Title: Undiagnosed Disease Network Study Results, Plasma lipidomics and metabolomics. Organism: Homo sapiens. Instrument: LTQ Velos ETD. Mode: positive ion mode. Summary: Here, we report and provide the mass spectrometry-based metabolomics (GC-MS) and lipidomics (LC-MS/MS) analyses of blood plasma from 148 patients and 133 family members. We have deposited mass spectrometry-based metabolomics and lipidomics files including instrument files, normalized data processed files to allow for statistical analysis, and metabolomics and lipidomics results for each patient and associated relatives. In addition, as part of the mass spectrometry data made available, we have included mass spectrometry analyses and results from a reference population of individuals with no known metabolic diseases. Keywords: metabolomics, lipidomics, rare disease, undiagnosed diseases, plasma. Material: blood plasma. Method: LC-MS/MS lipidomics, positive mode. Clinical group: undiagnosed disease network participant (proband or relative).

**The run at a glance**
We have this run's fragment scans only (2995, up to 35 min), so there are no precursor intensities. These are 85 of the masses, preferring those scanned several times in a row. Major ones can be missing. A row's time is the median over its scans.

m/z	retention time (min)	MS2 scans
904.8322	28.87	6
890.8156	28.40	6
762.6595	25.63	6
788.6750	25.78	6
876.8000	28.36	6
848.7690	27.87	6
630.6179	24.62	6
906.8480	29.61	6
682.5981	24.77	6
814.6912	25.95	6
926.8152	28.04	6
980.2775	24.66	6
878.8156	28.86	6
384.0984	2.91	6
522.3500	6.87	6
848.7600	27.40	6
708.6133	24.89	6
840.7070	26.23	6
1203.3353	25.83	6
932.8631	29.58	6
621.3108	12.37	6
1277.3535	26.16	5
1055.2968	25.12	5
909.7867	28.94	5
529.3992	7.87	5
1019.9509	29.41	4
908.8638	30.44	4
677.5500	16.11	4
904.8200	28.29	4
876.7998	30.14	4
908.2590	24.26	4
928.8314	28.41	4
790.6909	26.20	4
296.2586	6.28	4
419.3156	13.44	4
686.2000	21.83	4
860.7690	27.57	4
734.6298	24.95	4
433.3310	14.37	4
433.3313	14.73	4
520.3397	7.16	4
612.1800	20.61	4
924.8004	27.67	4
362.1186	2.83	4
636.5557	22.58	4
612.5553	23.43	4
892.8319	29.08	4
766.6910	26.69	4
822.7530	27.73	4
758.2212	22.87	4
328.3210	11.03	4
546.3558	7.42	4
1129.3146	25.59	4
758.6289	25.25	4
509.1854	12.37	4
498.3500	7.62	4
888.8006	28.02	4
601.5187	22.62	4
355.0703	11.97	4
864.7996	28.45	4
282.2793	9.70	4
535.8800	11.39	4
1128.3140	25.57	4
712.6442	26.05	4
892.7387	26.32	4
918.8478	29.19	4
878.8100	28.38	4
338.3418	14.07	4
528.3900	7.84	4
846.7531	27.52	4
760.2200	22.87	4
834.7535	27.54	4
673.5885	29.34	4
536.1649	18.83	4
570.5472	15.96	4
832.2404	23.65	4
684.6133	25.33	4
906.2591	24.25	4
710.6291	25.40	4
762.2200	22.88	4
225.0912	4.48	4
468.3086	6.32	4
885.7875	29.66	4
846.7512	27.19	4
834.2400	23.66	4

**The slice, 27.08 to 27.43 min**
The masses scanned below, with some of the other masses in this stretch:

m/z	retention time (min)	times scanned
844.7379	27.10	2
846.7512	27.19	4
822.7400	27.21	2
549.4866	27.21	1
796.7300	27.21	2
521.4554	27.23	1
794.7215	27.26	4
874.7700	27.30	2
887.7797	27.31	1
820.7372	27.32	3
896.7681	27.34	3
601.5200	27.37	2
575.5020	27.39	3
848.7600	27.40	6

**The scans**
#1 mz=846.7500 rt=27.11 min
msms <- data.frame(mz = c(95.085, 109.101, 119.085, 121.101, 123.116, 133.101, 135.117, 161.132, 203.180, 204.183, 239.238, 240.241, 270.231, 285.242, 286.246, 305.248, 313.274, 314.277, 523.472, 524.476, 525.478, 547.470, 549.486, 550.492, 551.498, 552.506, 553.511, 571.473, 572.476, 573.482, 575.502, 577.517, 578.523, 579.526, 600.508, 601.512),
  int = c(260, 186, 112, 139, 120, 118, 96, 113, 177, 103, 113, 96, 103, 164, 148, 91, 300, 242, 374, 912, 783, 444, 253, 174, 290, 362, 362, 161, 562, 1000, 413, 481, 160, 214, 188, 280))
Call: [M+NH4]+ of TG 50:3, C53H96O6 (rule-based lipid annotation).
Annotated peaks:
  577.517 C37H69O4+
  575.502 C37H67O4+
  549.486 C35H65O4+
  547.470 C35H63O4+
  523.472 C33H63O4+
  313.274 C19H37O3+
  305.248 C20H33O2+
  285.242 C17H33O3+
  239.238 C16H31O+
  203.180 C15H23+
  161.132 C12H17+
  135.117 C10H15+
  133.101 C10H13+
  123.116 C9H15+
  121.101 C9H13+
  119.085 C9H11+
  109.101 C8H13+
  95.085 C7H11+

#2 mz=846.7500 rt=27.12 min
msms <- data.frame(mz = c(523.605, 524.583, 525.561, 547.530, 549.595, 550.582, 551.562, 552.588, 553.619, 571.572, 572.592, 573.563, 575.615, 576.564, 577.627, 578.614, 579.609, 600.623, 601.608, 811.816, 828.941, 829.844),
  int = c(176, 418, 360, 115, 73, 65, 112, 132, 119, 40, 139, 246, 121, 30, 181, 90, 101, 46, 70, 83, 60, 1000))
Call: The ion is C53H100NO6+. This scan alone may not settle the call.

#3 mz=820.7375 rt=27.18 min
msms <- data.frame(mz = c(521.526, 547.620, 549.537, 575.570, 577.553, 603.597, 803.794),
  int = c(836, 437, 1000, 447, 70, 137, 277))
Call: The ion is C51H98NO6+. This scan alone may not settle the call.

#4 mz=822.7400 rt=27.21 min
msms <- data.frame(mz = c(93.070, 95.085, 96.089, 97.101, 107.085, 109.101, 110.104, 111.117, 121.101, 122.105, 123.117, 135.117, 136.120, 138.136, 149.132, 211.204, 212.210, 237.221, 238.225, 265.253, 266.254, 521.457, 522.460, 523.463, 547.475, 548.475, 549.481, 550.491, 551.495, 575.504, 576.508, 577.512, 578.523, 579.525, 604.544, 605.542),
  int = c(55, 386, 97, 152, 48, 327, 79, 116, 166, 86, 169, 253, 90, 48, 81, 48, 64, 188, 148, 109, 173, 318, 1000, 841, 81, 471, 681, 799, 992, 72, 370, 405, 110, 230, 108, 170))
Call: Best ion formula, uncertain: C51H98NO6+. The selected precursor is its M+2 isotope peak.

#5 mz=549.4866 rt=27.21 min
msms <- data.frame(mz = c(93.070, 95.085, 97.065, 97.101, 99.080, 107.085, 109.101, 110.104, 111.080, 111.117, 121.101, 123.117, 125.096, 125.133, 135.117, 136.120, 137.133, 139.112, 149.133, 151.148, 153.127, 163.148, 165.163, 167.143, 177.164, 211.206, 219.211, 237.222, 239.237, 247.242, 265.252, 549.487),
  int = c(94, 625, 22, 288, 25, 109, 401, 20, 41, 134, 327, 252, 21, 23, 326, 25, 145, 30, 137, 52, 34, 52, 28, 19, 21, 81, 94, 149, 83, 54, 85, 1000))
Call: The ion is C35H65O4+. (p = 0.99).
Annotated peaks:
  549.487 C35H65O4+ (precursor)
  265.252 C18H33O+
  247.242 C18H31+
  239.237 C16H31O+
  237.222 C16H29O+
  219.211 C16H27+
  211.206 C14H27O+
  165.163 C12H21+
  163.148 C12H19+
  153.127 C10H17O+
  151.148 C11H19+
  149.133 C11H17+
  139.112 C9H15O+
  137.133 C10H17+
  135.117 C10H15+
  123.117 C9H15+
  121.101 C9H13+
  111.117 C8H15+
  111.080 C7H11O+
  109.101 C8H13+
  107.085 C8H11+
  97.101 C7H13+
  95.085 C7H11+
  93.070 C7H9+

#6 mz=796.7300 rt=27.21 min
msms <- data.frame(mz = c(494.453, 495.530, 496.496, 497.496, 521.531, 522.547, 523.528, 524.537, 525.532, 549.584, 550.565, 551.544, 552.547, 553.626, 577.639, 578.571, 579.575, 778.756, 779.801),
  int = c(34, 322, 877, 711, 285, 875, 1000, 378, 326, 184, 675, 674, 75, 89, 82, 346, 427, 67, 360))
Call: Best ion formula, uncertain: C49H96NO6+. The selected precursor is its M+2 isotope peak.

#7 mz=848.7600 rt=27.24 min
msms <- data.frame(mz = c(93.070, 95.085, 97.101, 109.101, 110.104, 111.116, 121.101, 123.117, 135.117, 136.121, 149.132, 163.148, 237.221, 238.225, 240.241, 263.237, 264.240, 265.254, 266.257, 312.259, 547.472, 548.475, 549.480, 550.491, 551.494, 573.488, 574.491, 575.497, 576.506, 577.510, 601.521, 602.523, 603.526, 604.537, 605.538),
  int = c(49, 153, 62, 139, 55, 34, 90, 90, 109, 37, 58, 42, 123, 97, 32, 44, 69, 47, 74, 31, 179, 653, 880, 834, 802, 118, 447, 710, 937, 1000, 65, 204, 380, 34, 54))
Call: The ion is C53H100NO6+. The selected precursor is its M+2 isotope peak.

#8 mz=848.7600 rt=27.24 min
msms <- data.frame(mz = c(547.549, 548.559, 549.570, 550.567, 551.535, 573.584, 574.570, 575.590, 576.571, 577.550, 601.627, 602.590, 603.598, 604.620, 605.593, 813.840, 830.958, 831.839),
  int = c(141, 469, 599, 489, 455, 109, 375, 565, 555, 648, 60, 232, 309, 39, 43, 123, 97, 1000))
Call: Best ion formula, uncertain: C53H100NO6+. The selected precursor is its M+2 isotope peak.

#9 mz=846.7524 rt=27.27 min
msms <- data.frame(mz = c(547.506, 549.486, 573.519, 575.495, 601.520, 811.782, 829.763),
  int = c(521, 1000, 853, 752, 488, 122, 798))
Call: Ion C53H100NO6+, likely [M+NH4]+ of C53H96O6; structure open.

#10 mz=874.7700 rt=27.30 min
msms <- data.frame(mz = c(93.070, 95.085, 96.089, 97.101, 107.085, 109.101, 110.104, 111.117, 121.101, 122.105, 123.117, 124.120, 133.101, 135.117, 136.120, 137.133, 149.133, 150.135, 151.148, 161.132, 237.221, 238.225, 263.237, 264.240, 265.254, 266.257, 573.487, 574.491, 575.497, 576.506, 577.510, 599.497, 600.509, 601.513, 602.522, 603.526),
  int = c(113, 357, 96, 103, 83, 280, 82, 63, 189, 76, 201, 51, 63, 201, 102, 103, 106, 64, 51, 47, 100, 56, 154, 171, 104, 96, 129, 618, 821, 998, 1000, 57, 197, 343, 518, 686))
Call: Low-mass fragments fit 151.148 C11H19+, 149.133 C11H17+, 137.133 C10H17+, 135.117 C10H15+, 133.101 C10H13+, 123.117 C9H15+, 121.101 C9H13+, 111.117 C8H15+, 109.101 C8H13+, 107.085 C8H11+, 97.101 C7H13+, 95.085 C7H11+, 93.070 C7H9+.

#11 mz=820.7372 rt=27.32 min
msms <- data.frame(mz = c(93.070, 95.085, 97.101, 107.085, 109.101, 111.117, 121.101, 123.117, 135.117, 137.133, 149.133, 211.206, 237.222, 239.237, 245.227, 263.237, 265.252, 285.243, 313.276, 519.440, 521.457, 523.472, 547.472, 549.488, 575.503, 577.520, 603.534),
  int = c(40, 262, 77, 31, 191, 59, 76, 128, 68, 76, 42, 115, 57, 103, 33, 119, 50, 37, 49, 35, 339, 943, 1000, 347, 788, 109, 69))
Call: [M+NH4]+ of TG 48:2, C51H94O6 (rule-based lipid annotation).
Annotated peaks:
  603.534 C39H71O4+
  577.520 C37H69O4+
  575.503 C37H67O4+
  549.488 C35H65O4+
  547.472 C35H63O4+
  523.472 C33H63O4+
  521.457 C33H61O4+
  265.252 C18H33O+
  263.237 C18H31O+
  239.237 C16H31O+
  237.222 C16H29O+
  211.206 C14H27O+
  149.133 C11H17+
  137.133 C10H17+
  135.117 C10H15+
  123.117 C9H15+
  121.101 C9H13+
  111.117 C8H15+
  109.101 C8H13+
  97.101 C7H13+
  95.085 C7H11+

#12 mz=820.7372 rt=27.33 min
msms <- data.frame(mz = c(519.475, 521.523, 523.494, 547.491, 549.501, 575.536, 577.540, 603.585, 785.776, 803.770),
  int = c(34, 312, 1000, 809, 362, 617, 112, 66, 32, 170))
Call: The ion is C51H98NO6+. This scan alone may not settle the call. (p = 0.98).
Annotated peaks:
  547.491 C32H67O6+

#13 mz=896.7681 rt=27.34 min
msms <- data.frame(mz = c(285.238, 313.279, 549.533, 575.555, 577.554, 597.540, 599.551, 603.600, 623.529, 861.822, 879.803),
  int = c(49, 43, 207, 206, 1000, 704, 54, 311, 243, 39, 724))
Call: Best ion formula, uncertain: C57H102NO6+.

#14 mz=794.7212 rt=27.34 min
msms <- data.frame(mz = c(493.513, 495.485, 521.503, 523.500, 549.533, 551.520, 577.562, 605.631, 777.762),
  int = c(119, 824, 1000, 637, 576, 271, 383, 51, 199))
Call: Best ion formula, uncertain: C49H96NO6+. This scan alone may not settle the call.

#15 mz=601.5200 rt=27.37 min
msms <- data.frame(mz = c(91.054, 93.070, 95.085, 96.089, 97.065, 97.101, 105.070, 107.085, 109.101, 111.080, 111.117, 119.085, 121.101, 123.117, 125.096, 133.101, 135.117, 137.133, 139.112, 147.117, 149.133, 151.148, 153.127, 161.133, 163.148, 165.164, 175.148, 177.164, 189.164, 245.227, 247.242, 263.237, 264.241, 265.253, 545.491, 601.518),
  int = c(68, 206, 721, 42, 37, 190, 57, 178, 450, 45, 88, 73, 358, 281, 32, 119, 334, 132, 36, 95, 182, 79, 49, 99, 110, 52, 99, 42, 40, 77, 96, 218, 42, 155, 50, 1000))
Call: Ion C39H69O4+, likely [M+H-H2O]+ of C39H70O5; structure open. (p = 0.84).
Annotated peaks:
  601.518 C39H69O4+ (precursor)
  545.491 C36H65O3+
  265.253 C18H33O+
  263.237 C18H31O+
  247.242 C18H31+
  245.227 C18H29+
  189.164 C14H21+
  177.164 C13H21+
  175.148 C13H19+
  165.164 C12H21+
  163.148 C12H19+
  161.133 C12H17+
  153.127 C10H17O+
  151.148 C11H19+
  149.133 C11H17+
  147.117 C11H15+
  139.112 C9H15O+
  137.133 C10H17+
  135.117 C10H15+
  133.101 C10H13+
  125.096 C8H13O+
  123.117 C9H15+
  121.101 C9H13+
  119.085 C9H11+
  111.117 C8H15+
  111.080 C7H11O+
  109.101 C8H13+
  107.085 C8H11+
  105.070 C8H9+
  97.101 C7H13+
  97.065 C6H9O+
  95.085 C7H11+
  93.070 C7H9+
  91.054 C7H7+

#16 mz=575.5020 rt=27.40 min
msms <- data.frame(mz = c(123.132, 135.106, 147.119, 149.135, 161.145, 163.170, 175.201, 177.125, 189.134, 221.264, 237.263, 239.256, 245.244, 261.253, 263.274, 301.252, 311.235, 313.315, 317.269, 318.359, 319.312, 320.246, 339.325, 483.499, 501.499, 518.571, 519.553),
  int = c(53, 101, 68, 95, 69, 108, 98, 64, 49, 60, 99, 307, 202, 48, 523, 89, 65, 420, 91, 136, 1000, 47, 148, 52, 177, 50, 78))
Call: The ion is C37H67O4+. This scan alone may not settle the call.

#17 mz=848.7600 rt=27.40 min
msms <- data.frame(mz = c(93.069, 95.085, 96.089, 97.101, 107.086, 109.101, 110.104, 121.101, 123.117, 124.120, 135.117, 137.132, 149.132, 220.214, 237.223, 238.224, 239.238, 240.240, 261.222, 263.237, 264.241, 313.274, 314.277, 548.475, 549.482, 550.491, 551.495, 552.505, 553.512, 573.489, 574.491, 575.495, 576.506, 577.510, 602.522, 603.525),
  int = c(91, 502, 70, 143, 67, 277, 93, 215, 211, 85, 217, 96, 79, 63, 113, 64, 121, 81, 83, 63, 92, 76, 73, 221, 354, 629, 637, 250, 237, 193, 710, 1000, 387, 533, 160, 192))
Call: The ion is C53H100NO6+. The selected precursor is its M+2 isotope peak.

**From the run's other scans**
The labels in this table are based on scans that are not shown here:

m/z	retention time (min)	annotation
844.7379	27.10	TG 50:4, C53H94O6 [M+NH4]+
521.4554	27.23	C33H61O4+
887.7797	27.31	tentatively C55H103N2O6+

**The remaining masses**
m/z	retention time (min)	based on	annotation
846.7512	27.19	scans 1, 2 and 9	TG 50:3, C53H96O6 [M+NH4]+
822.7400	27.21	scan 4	perhaps an isotope peak of C51H98NO6+
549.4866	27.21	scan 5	C35H65O4+
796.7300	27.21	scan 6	perhaps an isotope peak of C49H96NO6+
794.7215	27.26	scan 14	tentatively C49H96NO6+
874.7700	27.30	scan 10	no label
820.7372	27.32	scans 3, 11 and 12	TG 48:2, C51H94O6 [M+NH4]+
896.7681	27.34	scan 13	tentatively C57H102NO6+
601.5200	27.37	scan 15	probably C39H70O5 [M+H-H2O]+
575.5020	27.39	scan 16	probably C37H67O4+
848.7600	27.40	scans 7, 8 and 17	perhaps an isotope peak of C53H100NO6+